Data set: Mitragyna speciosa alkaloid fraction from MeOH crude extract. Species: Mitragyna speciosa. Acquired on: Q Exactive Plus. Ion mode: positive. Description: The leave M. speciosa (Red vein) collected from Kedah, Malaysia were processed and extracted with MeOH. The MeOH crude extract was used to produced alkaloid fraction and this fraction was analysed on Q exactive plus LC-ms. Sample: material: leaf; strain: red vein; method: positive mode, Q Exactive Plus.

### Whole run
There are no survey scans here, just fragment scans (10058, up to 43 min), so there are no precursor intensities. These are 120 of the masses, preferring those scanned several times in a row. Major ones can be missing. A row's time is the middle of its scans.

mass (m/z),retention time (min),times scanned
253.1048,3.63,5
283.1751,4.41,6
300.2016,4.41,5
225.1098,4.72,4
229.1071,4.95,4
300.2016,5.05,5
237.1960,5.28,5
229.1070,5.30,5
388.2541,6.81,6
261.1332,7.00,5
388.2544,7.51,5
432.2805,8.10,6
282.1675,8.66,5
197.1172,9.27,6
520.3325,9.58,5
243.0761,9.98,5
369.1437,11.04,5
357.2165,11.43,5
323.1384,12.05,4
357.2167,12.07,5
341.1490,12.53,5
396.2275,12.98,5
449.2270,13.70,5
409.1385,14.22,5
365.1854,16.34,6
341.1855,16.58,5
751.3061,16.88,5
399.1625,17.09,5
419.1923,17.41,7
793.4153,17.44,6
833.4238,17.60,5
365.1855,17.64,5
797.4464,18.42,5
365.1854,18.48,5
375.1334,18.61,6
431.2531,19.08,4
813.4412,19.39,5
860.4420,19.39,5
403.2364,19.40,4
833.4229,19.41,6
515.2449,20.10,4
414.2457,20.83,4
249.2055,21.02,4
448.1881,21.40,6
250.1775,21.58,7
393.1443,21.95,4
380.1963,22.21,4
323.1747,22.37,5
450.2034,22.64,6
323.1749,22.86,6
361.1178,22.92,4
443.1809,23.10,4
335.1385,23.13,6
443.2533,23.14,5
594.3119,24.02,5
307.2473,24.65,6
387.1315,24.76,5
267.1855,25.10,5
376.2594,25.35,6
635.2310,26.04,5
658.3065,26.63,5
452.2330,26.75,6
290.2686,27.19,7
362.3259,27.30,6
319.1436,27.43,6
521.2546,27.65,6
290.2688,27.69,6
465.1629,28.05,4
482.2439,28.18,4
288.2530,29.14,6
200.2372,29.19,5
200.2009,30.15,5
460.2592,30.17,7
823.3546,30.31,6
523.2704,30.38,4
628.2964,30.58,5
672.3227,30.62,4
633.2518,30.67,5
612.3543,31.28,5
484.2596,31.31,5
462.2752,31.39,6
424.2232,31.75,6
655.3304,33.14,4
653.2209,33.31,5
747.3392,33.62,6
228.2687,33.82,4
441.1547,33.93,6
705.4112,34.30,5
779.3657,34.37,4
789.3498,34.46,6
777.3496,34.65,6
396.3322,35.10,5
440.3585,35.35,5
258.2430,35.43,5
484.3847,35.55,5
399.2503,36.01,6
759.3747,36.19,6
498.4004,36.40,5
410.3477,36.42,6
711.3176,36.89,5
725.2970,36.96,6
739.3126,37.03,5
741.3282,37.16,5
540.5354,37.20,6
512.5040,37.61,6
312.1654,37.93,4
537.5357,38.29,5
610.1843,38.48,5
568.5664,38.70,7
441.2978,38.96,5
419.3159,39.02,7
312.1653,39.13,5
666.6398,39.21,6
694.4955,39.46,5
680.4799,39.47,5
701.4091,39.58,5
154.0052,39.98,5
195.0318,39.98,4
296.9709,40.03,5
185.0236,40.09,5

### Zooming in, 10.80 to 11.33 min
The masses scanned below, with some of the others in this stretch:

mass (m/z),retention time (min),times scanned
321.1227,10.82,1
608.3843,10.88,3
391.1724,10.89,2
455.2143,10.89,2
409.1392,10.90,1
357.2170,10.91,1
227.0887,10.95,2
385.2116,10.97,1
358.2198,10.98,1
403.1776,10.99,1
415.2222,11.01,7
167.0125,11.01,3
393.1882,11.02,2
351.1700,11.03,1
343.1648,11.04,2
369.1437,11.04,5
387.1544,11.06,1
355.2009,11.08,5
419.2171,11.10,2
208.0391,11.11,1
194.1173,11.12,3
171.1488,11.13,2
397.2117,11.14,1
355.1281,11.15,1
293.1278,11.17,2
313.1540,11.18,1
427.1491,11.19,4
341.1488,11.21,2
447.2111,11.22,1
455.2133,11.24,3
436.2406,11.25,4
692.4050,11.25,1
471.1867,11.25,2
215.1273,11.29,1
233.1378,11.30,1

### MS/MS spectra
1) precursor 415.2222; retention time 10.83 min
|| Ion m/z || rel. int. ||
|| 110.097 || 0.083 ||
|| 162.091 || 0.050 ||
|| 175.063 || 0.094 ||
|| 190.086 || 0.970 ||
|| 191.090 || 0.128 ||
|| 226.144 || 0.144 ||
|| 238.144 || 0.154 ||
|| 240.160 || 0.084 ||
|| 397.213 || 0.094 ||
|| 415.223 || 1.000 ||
C23H30N2O5, seen as [M+H]+. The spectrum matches 7-Hydroxymitragynine, CCC1CN2CCC3(O)C(=Nc4cccc(OC)c43)C2CC1C(=COC)C(=O)OC (MSI level 2).
Fragment ions:
  m/z 110.097 C7H12N+
  m/z 162.091 C10H12NO+
  m/z 190.086 C11H12NO2+
  m/z 226.144 C12H20NO3+
  m/z 238.144 C13H20NO3+
  m/z 240.160 C13H22NO3+
  m/z 397.213 C23H29N2O4+
  m/z 415.223 precursor

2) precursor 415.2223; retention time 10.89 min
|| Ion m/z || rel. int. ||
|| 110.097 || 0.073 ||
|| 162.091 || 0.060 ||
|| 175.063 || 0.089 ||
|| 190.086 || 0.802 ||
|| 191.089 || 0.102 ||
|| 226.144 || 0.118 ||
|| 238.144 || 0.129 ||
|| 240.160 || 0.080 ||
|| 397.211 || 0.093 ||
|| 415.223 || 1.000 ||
Putatively 7-Hydroxymitragynine (C23H30N2O5, [M+H]+): CCC1CN2CCC3(O)C(=Nc4cccc(OC)c43)C2CC1C(=COC)C(=O)OC.
Fragment ions:
  m/z 110.097 C7H12N+
  m/z 162.091 C10H12NO+
  m/z 175.063 C10H9NO2+•
  m/z 190.086 C11H12NO2+
  m/z 226.144 C12H20NO3+
  m/z 238.144 C13H20NO3+
  m/z 240.160 C13H22NO3+
  m/z 397.211 C23H29N2O4+
  m/z 415.223 precursor

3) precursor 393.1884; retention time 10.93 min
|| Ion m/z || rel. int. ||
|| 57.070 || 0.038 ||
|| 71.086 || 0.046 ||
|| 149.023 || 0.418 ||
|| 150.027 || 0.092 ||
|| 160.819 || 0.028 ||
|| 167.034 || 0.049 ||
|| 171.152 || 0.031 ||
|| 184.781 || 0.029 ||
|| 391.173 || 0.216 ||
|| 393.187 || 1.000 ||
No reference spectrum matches. Formula: undetermined. By mass alone: 71.086 C5H11+, 57.070 C4H9+.

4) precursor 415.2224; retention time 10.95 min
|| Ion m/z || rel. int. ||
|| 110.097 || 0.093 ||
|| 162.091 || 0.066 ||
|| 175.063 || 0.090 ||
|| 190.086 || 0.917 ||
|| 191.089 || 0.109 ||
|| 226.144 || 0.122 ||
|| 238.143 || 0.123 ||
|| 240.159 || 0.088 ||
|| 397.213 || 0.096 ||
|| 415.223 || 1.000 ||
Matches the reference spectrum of 7-Hydroxymitragynine. Formula C23H30N2O5, ion [M+H]+, structure CCC1CN2CCC3(O)C(=Nc4cccc(OC)c43)C2CC1C(=COC)C(=O)OC.
Fragment ions:
  m/z 110.097 C7H12N+
  m/z 162.091 C10H12NO+
  m/z 190.086 C11H12NO2+
  m/z 226.144 C12H20NO3+
  m/z 238.143 C13H20NO3+
  m/z 240.159 C13H22NO3+
  m/z 397.213 C23H29N2O4+
  m/z 415.223 precursor

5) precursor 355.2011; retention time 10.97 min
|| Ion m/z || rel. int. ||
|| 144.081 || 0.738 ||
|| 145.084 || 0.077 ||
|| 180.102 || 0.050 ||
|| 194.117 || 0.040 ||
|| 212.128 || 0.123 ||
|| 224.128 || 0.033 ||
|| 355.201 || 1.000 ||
The ion is C21H27N2O3+.
Fragment ions:
  m/z 144.081 C10H10N+
  m/z 180.102 C10H14NO2+
  m/z 194.117 C11H16NO2+
  m/z 212.128 C11H18NO3+
  m/z 224.128 C12H18NO3+
  m/z 355.201 precursor

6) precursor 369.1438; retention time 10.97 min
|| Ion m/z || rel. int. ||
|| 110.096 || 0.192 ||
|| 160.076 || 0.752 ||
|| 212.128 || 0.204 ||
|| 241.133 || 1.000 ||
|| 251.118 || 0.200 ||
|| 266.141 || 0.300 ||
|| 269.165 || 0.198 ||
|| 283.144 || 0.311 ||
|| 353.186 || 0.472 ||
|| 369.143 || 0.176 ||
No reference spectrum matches. Formula: undetermined. Precursor loses C3H2O3 to 283.144. By mass alone: 110.096 C7H12N+.

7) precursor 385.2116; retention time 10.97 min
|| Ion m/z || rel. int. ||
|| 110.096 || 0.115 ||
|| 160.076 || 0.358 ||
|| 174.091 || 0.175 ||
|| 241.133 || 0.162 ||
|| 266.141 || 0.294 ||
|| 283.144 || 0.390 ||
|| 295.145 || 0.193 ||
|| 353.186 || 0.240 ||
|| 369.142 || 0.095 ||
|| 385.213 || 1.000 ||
The ion is C22H29N2O4+.
Fragment ions:
  m/z 110.096 C7H12N+
  m/z 160.076 C10H10NO+
  m/z 174.091 C11H12NO+
  m/z 241.133 C15H17N2O+
  m/z 266.141 C17H18N2O+•
  m/z 283.144 C17H19N2O2+
  m/z 295.145 C18H19N2O2+
  m/z 353.186 C21H25N2O3+
  m/z 385.213 precursor

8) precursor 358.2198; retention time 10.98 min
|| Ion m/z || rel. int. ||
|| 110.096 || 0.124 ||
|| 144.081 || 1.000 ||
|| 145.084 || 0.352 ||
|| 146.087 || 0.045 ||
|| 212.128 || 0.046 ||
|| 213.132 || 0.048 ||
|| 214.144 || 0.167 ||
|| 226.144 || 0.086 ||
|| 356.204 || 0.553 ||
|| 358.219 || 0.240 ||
Likely formula C21H28N2O3 ([M+H]+, ion C21H29N2O3+). Likely class: Corynanthean-type alkaloids. What was isolated is the M+1 isotope of that ion.

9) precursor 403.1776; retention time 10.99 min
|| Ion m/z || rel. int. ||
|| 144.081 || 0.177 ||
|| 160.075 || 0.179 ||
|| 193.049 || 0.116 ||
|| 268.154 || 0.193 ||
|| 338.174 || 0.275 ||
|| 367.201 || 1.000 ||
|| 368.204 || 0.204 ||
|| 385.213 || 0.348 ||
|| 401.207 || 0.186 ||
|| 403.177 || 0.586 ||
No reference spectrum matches. Formula: undetermined. Precursor loses HCl to 367.201. By mass alone: 144.081 C10H10N+.

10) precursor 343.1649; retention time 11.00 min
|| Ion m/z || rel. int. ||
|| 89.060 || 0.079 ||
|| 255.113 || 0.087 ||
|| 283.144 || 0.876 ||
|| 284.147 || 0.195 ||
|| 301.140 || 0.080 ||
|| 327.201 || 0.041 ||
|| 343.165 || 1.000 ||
Ion formula probably C19H23N2O4+.
Fragment ions:
  m/z 255.113 C15H15N2O2+
  m/z 283.144 C17H19N2O2+
  m/z 343.165 precursor

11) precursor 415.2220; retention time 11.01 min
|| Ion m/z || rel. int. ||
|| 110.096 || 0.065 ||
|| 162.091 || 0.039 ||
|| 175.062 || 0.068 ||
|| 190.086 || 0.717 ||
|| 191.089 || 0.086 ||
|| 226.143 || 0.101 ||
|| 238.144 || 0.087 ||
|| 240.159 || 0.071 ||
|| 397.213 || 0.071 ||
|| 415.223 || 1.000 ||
[M+H]+ of 7-Hydroxymitragynine (C23H30N2O5); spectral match. COc1cccc2c1C1(O)CCN3CC(CC)C(C(=COC)C(=O)OC)CC3C1=N2.
Fragment ions:
  m/z 110.096 C7H12N+
  m/z 162.091 C10H12NO+
  m/z 190.086 C11H12NO2+
  m/z 226.143 C12H20NO3+
  m/z 238.144 C13H20NO3+
  m/z 240.159 C13H22NO3+
  m/z 397.213 C23H29N2O4+
  m/z 415.223 precursor

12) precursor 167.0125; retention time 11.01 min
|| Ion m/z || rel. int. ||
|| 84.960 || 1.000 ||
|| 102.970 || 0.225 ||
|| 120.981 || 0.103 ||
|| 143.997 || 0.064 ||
Likely inorganic or metal-containing ion.

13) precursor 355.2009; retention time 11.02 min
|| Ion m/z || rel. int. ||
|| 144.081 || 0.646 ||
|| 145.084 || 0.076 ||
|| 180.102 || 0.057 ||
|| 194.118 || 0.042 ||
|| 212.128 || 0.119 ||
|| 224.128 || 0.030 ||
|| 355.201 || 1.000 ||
The ion is C21H27N2O3+.
Fragment ions:
  m/z 144.081 C10H10N+
  m/z 180.102 C10H14NO2+
  m/z 194.118 C11H16NO2+
  m/z 212.128 C11H18NO3+
  m/z 224.128 C12H18NO3+
  m/z 355.201 precursor

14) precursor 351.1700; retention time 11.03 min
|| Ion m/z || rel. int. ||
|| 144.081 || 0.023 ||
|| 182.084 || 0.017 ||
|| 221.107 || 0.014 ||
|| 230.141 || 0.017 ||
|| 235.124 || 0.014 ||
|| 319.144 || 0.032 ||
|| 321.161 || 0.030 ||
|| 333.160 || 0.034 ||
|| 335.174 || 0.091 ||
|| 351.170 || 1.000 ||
The ion is C21H23N2O3+.
Fragment ions:
  m/z 144.081 C10H10N+
  m/z 182.084 C12H10N2+•
  m/z 221.107 C15H13N2+
  m/z 230.141 C14H18N2O+•
  m/z 235.124 C16H15N2+
  m/z 319.144 C20H19N2O2+
  m/z 321.161 C20H21N2O2+
  m/z 333.160 C21H21N2O2+
  m/z 351.170 precursor

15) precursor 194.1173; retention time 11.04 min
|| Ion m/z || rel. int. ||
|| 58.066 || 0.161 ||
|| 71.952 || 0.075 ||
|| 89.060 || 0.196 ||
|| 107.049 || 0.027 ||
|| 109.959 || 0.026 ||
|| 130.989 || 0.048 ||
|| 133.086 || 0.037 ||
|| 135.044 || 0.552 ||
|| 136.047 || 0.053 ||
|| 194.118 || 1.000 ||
Ion formula probably C11H16NO2+. This spectrum alone may not be enough to confirm it.
Chance of each structure:
  (4-carboxyphenyl)methyl-trimethylazanium, C[N+](C)(C)Cc1ccc(C(=O)O)cc1 as [M]+: 18%
  (3-carboxyphenyl)methyl-trimethylazanium, C[N+](C)(C)Cc1cccc(C(=O)O)c1 as [M]+: 13%
  1,3-Benzodioxolylbutanamine, CCC(N)Cc1ccc2c(c1)OCO2 as [M+H]+: 4%
  not listed: 65%
Fragment ions:
  m/z 58.066 C3H8N+
  m/z 107.049 C7H7O+
  m/z 135.044 C8H7O2+
  m/z 194.118 precursor

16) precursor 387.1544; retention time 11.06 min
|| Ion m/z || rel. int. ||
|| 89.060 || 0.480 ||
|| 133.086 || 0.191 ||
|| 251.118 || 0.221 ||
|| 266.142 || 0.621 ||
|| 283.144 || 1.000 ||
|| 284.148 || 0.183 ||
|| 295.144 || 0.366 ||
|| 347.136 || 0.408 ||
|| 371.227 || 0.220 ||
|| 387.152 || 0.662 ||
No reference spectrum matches. Formula: undetermined. By mass alone: 89.060 C4H9O2+. Possible markers: 89.060 (polyethylene glycol unit).

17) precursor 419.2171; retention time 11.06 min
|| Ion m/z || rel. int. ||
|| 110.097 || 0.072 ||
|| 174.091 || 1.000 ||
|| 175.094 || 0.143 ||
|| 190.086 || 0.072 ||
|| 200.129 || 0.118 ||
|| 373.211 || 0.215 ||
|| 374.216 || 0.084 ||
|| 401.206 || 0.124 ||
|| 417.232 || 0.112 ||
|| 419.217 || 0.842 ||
Ion formula probably C22H31N2O6+.
Fragment ions:
  m/z 110.097 C7H12N+
  m/z 174.091 C11H12NO+
  m/z 190.086 C11H12NO2+
  m/z 200.129 C10H18NO3+
  m/z 373.211 C21H29N2O4+
  m/z 401.206 C22H29N2O5+
  m/z 419.217 precursor

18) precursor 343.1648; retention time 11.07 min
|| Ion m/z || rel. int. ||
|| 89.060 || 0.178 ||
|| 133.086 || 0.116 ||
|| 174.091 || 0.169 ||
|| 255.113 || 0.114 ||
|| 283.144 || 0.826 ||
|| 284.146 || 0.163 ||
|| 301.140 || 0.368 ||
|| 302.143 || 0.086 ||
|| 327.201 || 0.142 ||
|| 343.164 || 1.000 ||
Ion formula probably C19H23N2O4+.
Fragment ions:
  m/z 174.091 C11H12NO+
  m/z 255.113 C15H15N2O2+
  m/z 283.144 C17H19N2O2+
  m/z 343.164 precursor

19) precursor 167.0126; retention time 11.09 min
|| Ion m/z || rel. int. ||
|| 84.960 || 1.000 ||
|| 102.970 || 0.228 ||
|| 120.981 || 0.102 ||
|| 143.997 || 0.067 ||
Likely inorganic or metal-containing ion.

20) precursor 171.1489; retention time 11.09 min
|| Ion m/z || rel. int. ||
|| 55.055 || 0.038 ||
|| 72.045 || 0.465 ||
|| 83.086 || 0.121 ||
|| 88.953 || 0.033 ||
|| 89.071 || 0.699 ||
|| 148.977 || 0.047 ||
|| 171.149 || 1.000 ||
Likely formula C9H18N2O ([M+H]+, ion C9H19N2O+).
Chance of each structure for C9H18N2O [M+H]+:
  3-Cyclohexyl-1,1-dimethylurea, CN(C)C(=O)NC1CCCCC1: 14%
  not listed: 86%
Fragment ions:
  m/z 55.055 C4H7+
  m/z 72.045 C3H6NO+
  m/z 83.086 C6H11+
  m/z 89.071 C3H9N2O+
  m/z 171.149 precursor

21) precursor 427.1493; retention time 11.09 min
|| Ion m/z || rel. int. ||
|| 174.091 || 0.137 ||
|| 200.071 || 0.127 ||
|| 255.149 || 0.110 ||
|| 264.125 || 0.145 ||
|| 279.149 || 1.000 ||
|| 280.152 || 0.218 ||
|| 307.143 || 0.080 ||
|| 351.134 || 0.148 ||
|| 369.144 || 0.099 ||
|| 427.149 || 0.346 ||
Likely formula C22H22N2O7 ([M+H]+, ion C22H23N2O7+). A better scan would help confirm this.
Fragment ions:
  m/z 174.091 C11H12NO+
  m/z 200.071 C12H10NO2+
  m/z 255.149 C16H19N2O+
  m/z 264.125 C17H16N2O+•
  m/z 279.149 C18H19N2O+
  m/z 307.143 C19H19N2O2+
  m/z 351.134 C20H19N2O4+
  m/z 369.144 C20H21N2O5+
  m/z 427.149 precursor

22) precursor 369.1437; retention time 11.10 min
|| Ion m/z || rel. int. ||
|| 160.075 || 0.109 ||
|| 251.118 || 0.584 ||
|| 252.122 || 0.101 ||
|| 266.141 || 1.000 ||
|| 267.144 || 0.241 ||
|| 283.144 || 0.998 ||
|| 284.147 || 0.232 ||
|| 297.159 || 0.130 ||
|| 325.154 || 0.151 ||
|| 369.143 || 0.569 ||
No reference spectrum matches. Formula: undetermined. Precursor loses CO2 to 325.154, C3H2O3 to 283.144.

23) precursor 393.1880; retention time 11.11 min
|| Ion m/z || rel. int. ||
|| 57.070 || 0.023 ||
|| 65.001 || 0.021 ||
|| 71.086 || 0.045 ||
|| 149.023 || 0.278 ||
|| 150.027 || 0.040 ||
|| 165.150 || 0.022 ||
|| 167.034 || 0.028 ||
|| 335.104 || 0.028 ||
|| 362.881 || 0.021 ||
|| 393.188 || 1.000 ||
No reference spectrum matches. Formula: undetermined. By mass alone: 71.086 C5H11+, 57.070 C4H9+.

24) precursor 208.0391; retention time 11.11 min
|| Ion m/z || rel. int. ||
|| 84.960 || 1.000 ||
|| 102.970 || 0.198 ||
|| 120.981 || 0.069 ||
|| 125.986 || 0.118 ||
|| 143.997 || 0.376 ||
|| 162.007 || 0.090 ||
Reads as calcium adduct ion (CaC7H10N3O2+).

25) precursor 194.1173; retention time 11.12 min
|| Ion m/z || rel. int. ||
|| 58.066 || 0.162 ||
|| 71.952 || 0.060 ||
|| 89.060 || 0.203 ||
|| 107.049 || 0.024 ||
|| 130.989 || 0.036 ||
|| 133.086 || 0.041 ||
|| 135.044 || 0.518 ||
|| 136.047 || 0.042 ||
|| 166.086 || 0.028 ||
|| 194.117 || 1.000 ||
Ion formula probably C11H16NO2+. This spectrum alone may not be enough to confirm it.
Chance of each structure:
  (4-carboxyphenyl)methyl-trimethylazanium, C[N+](C)(C)Cc1ccc(C(=O)O)cc1 as [M]+: 18%
  (3-carboxyphenyl)methyl-trimethylazanium, C[N+](C)(C)Cc1cccc(C(=O)O)c1 as [M]+: 13%
  1,3-Benzodioxolylbutanamine, CCC(N)Cc1ccc2c(c1)OCO2 as [M+H]+: 4%
  not listed: 65%
Fragment ions:
  m/z 58.066 C3H8N+
  m/z 107.049 C7H7O+
  m/z 135.044 C8H7O2+
  m/z 166.086 C9H12NO2+
  m/z 194.117 precursor

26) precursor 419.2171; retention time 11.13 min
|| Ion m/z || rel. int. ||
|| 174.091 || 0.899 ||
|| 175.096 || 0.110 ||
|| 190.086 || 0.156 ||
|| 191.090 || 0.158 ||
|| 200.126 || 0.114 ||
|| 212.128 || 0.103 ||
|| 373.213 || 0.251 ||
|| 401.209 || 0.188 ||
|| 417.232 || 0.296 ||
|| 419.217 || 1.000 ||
Ion formula probably C22H31N2O6+.
Fragment ions:
  m/z 174.091 C11H12NO+
  m/z 190.086 C11H12NO2+
  m/z 212.128 C11H18NO3+
  m/z 373.213 C21H29N2O4+
  m/z 401.209 C22H29N2O5+
  m/z 419.217 precursor

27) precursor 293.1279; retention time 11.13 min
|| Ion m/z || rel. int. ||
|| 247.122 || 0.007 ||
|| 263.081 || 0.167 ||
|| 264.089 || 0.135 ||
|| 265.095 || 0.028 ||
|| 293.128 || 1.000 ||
Likely formula C18H16N2O2 ([M+H]+, ion C18H17N2O2+).
Chance of each structure for C18H16N2O2 [M+H]+:
  2-[(E)-2-(2-ethoxyphenyl)ethenyl]-3H-quinazolin-4-one, CCOc1ccccc1C=Cc1nc2ccccc2c(=O)[nH]1: 10%
  not listed: 90%
Fragment ions:
  m/z 247.122 C17H15N2+
  m/z 263.081 C16H11N2O2+
  m/z 264.089 C16H12N2O2+•
  m/z 293.128 precursor

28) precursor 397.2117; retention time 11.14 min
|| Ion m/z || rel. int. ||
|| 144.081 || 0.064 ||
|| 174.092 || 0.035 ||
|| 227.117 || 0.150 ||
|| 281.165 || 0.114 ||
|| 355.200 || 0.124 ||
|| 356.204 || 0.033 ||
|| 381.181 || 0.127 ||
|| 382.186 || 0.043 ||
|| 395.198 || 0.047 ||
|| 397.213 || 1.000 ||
Ion formula probably C23H29N2O4+.
Chance of each structure:
  CCC1CN2CCC3=c4c(OC)cccc4=NC3=C2CC1C(=COC)C(=O)OC as [M+H]+: 37%
  CCC1C[N+]2([O-])CCc3c([nH]c4cccc(OC)c34)C2CC1C(=COC)C(=O)OC as [M+H-H2O]+: 5%
  not listed: 58%
Fragment ions:
  m/z 144.081 C10H10N+
  m/z 174.092 C11H12NO+
  m/z 227.117 C14H15N2O+
  m/z 281.165 C18H21N2O+
  m/z 355.200 C21H27N2O3+
  m/z 381.181 C22H25N2O4+
  m/z 397.213 precursor

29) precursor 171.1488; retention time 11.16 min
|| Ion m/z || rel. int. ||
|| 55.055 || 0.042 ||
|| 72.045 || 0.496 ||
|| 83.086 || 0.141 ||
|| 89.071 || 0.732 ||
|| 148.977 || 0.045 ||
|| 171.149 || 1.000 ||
Likely formula C9H18N2O ([M+H]+, ion C9H19N2O+).
Chance of each structure for C9H18N2O [M+H]+:
  3-Cyclohexyl-1,1-dimethylurea, CN(C)C(=O)NC1CCCCC1: 14%
  not listed: 86%
Fragment ions:
  m/z 55.055 C4H7+
  m/z 72.045 C3H6NO+
  m/z 83.086 C6H11+
  m/z 89.071 C3H9N2O+
  m/z 171.149 precursor

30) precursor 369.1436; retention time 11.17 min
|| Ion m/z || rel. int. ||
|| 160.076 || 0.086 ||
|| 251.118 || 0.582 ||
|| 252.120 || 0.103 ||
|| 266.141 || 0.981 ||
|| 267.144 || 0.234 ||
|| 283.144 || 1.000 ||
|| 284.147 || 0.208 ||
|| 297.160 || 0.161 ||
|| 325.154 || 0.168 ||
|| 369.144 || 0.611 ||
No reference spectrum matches. Formula: undetermined. Precursor loses CO2 to 325.154, C3H2O3 to 283.144.

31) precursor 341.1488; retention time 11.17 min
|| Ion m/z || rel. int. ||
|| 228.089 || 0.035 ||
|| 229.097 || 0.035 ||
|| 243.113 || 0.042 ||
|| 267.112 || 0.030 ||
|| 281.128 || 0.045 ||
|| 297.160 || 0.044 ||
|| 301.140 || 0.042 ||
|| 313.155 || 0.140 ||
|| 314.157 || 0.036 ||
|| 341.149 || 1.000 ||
Likely formula C19H20N2O4 ([M+H]+, ion C19H21N2O4+).
Fragment ions:
  m/z 228.089 C13H12N2O2+•
  m/z 229.097 C13H13N2O2+
  m/z 243.113 C14H15N2O2+
  m/z 267.112 C16H15N2O2+
  m/z 281.128 C17H17N2O2+
  m/z 297.160 C18H21N2O2+
  m/z 313.155 C18H21N2O3+
  m/z 341.149 precursor

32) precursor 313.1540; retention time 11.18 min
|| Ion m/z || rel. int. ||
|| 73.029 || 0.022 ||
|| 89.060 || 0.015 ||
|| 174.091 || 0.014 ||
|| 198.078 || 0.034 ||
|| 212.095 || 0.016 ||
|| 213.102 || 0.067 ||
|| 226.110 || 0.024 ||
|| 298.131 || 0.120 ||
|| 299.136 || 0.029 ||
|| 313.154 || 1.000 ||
Ion formula probably C18H21N2O3+.
Fragment ions:
  m/z 73.029 C3H5O2+
  m/z 174.091 C11H12NO+
  m/z 198.078 C12H10N2O+•
  m/z 212.095 C13H12N2O+•
  m/z 213.102 C13H13N2O+
  m/z 226.110 C14H14N2O+•
  m/z 298.131 C17H18N2O3+•
  m/z 313.154 precursor

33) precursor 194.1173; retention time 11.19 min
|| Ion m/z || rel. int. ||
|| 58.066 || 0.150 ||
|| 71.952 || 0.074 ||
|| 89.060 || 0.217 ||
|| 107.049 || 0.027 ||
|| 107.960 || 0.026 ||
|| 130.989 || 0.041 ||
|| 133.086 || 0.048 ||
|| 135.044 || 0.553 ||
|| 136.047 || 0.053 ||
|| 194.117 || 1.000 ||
Ion formula probably C11H16NO2+. May be an in-source fragment.
Fragment ions:
  m/z 58.066 C3H8N+
  m/z 107.049 C7H7O+
  m/z 135.044 C8H7O2+
  m/z 194.117 precursor

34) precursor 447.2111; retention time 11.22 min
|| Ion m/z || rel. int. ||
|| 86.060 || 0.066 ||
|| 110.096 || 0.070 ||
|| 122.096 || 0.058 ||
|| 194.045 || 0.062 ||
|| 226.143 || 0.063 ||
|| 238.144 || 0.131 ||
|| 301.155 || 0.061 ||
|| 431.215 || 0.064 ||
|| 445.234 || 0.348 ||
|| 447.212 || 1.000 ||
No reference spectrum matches. Formula: undetermined. Precursor loses C6H10O4 to 301.155. By mass alone: 122.096 C8H12N+, 110.096 C7H12N+, 86.060 C4H8NO+.

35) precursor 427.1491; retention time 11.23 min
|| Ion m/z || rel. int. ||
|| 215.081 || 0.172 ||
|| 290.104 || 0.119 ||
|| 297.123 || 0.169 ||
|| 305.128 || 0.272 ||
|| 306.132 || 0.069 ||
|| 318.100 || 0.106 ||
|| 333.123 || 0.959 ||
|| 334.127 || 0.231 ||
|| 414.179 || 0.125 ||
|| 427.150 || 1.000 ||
Likely formula C22H22N2O7 ([M+H]+, ion C22H23N2O7+).
Fragment ions:
  m/z 215.081 C12H11N2O2+
  m/z 290.104 C15H16NO5+
  m/z 297.123 C17H17N2O3+
  m/z 305.128 C19H17N2O2+
  m/z 318.100 C19H14N2O3+•
  m/z 333.123 C20H17N2O3+
  m/z 427.150 precursor

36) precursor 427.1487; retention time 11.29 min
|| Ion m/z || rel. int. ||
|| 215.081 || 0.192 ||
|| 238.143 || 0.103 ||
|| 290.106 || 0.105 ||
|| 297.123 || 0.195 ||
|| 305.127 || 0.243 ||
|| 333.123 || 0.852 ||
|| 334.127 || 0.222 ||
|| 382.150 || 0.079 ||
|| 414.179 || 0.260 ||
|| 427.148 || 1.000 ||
Likely formula C22H22N2O7 ([M+H]+, ion C22H23N2O7+).
Fragment ions:
  m/z 215.081 C12H11N2O2+
  m/z 290.106 C18H14N2O2+•
  m/z 297.123 C17H17N2O3+
  m/z 305.127 C19H17N2O2+
  m/z 333.123 C20H17N2O3+
  m/z 427.148 precursor

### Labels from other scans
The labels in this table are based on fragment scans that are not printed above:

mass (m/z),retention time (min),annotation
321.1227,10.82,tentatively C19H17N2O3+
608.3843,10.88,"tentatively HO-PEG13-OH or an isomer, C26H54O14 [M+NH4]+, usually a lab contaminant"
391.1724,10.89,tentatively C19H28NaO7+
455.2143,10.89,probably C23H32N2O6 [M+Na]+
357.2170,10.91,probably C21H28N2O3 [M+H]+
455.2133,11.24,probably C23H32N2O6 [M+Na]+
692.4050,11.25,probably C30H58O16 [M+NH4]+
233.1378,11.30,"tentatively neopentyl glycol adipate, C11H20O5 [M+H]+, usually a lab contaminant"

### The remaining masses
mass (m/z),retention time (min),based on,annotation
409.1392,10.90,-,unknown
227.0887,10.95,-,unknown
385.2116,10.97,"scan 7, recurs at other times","C22H29N2O4+ (perhaps background, or a peak's tail)"
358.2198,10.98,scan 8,perhaps an isotope peak of C21H29N2O3+
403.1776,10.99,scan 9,unknown
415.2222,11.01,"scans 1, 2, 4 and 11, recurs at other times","putatively 7-Hydroxymitragynine, C23H30N2O5 [M+H]+ (perhaps background, or a peak's tail)"
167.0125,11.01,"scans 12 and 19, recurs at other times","probably an inorganic or metal-containing ion (perhaps background, or a peak's tail)"
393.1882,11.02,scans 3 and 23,unknown
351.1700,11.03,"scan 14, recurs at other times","C21H23N2O3+ (perhaps background, or a peak's tail)"
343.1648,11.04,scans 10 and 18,tentatively C19H23N2O4+
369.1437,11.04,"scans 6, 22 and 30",unknown
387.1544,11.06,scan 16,unknown
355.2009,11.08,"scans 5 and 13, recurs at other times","C21H27N2O3+ (perhaps background, or a peak's tail)"
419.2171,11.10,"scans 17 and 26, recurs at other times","tentatively C22H31N2O6+ (perhaps background, or a peak's tail)"
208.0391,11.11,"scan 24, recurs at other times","probably a calcium adduct ion (perhaps background, or a peak's tail)"
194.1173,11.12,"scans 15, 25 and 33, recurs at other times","tentatively C11H16NO2+ (perhaps background, or a peak's tail)"
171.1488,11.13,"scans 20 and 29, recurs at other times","probably C9H18N2O [M+H]+ (perhaps background, or a peak's tail)"
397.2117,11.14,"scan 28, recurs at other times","tentatively C23H29N2O4+ (perhaps background, or a peak's tail)"
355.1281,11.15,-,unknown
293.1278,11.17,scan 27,probably C18H16N2O2 [M+H]+
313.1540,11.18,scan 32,tentatively C18H21N2O3+
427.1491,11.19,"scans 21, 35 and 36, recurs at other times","probably C22H22N2O7 [M+H]+ (perhaps background, or a peak's tail)"
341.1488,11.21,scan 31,probably C19H20N2O4 [M+H]+
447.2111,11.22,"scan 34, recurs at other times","unknown (perhaps background, or a peak's tail)"
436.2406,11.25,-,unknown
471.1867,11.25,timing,probably [M+K]+ of the molecule that gives 455.2133 (C23H32N2O6)
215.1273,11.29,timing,"probably [M+H-H2O]+ of the molecule that gives 233.1378 (tentatively neopentyl glycol adipate), usually a lab contaminant"

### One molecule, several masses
- At 11.24 min, 2 masses probably come from one molecule, C23H32N2O6: 455.2133 [M+Na]+ and 471.1867 [M+K]+.
- At 11.30 min, 2 masses probably come from one molecule, tentatively neopentyl glycol adipate (C11H20O5), usually a lab contaminant: 233.1378 [M+H]+ and 215.1273 [M+H-H2O]+.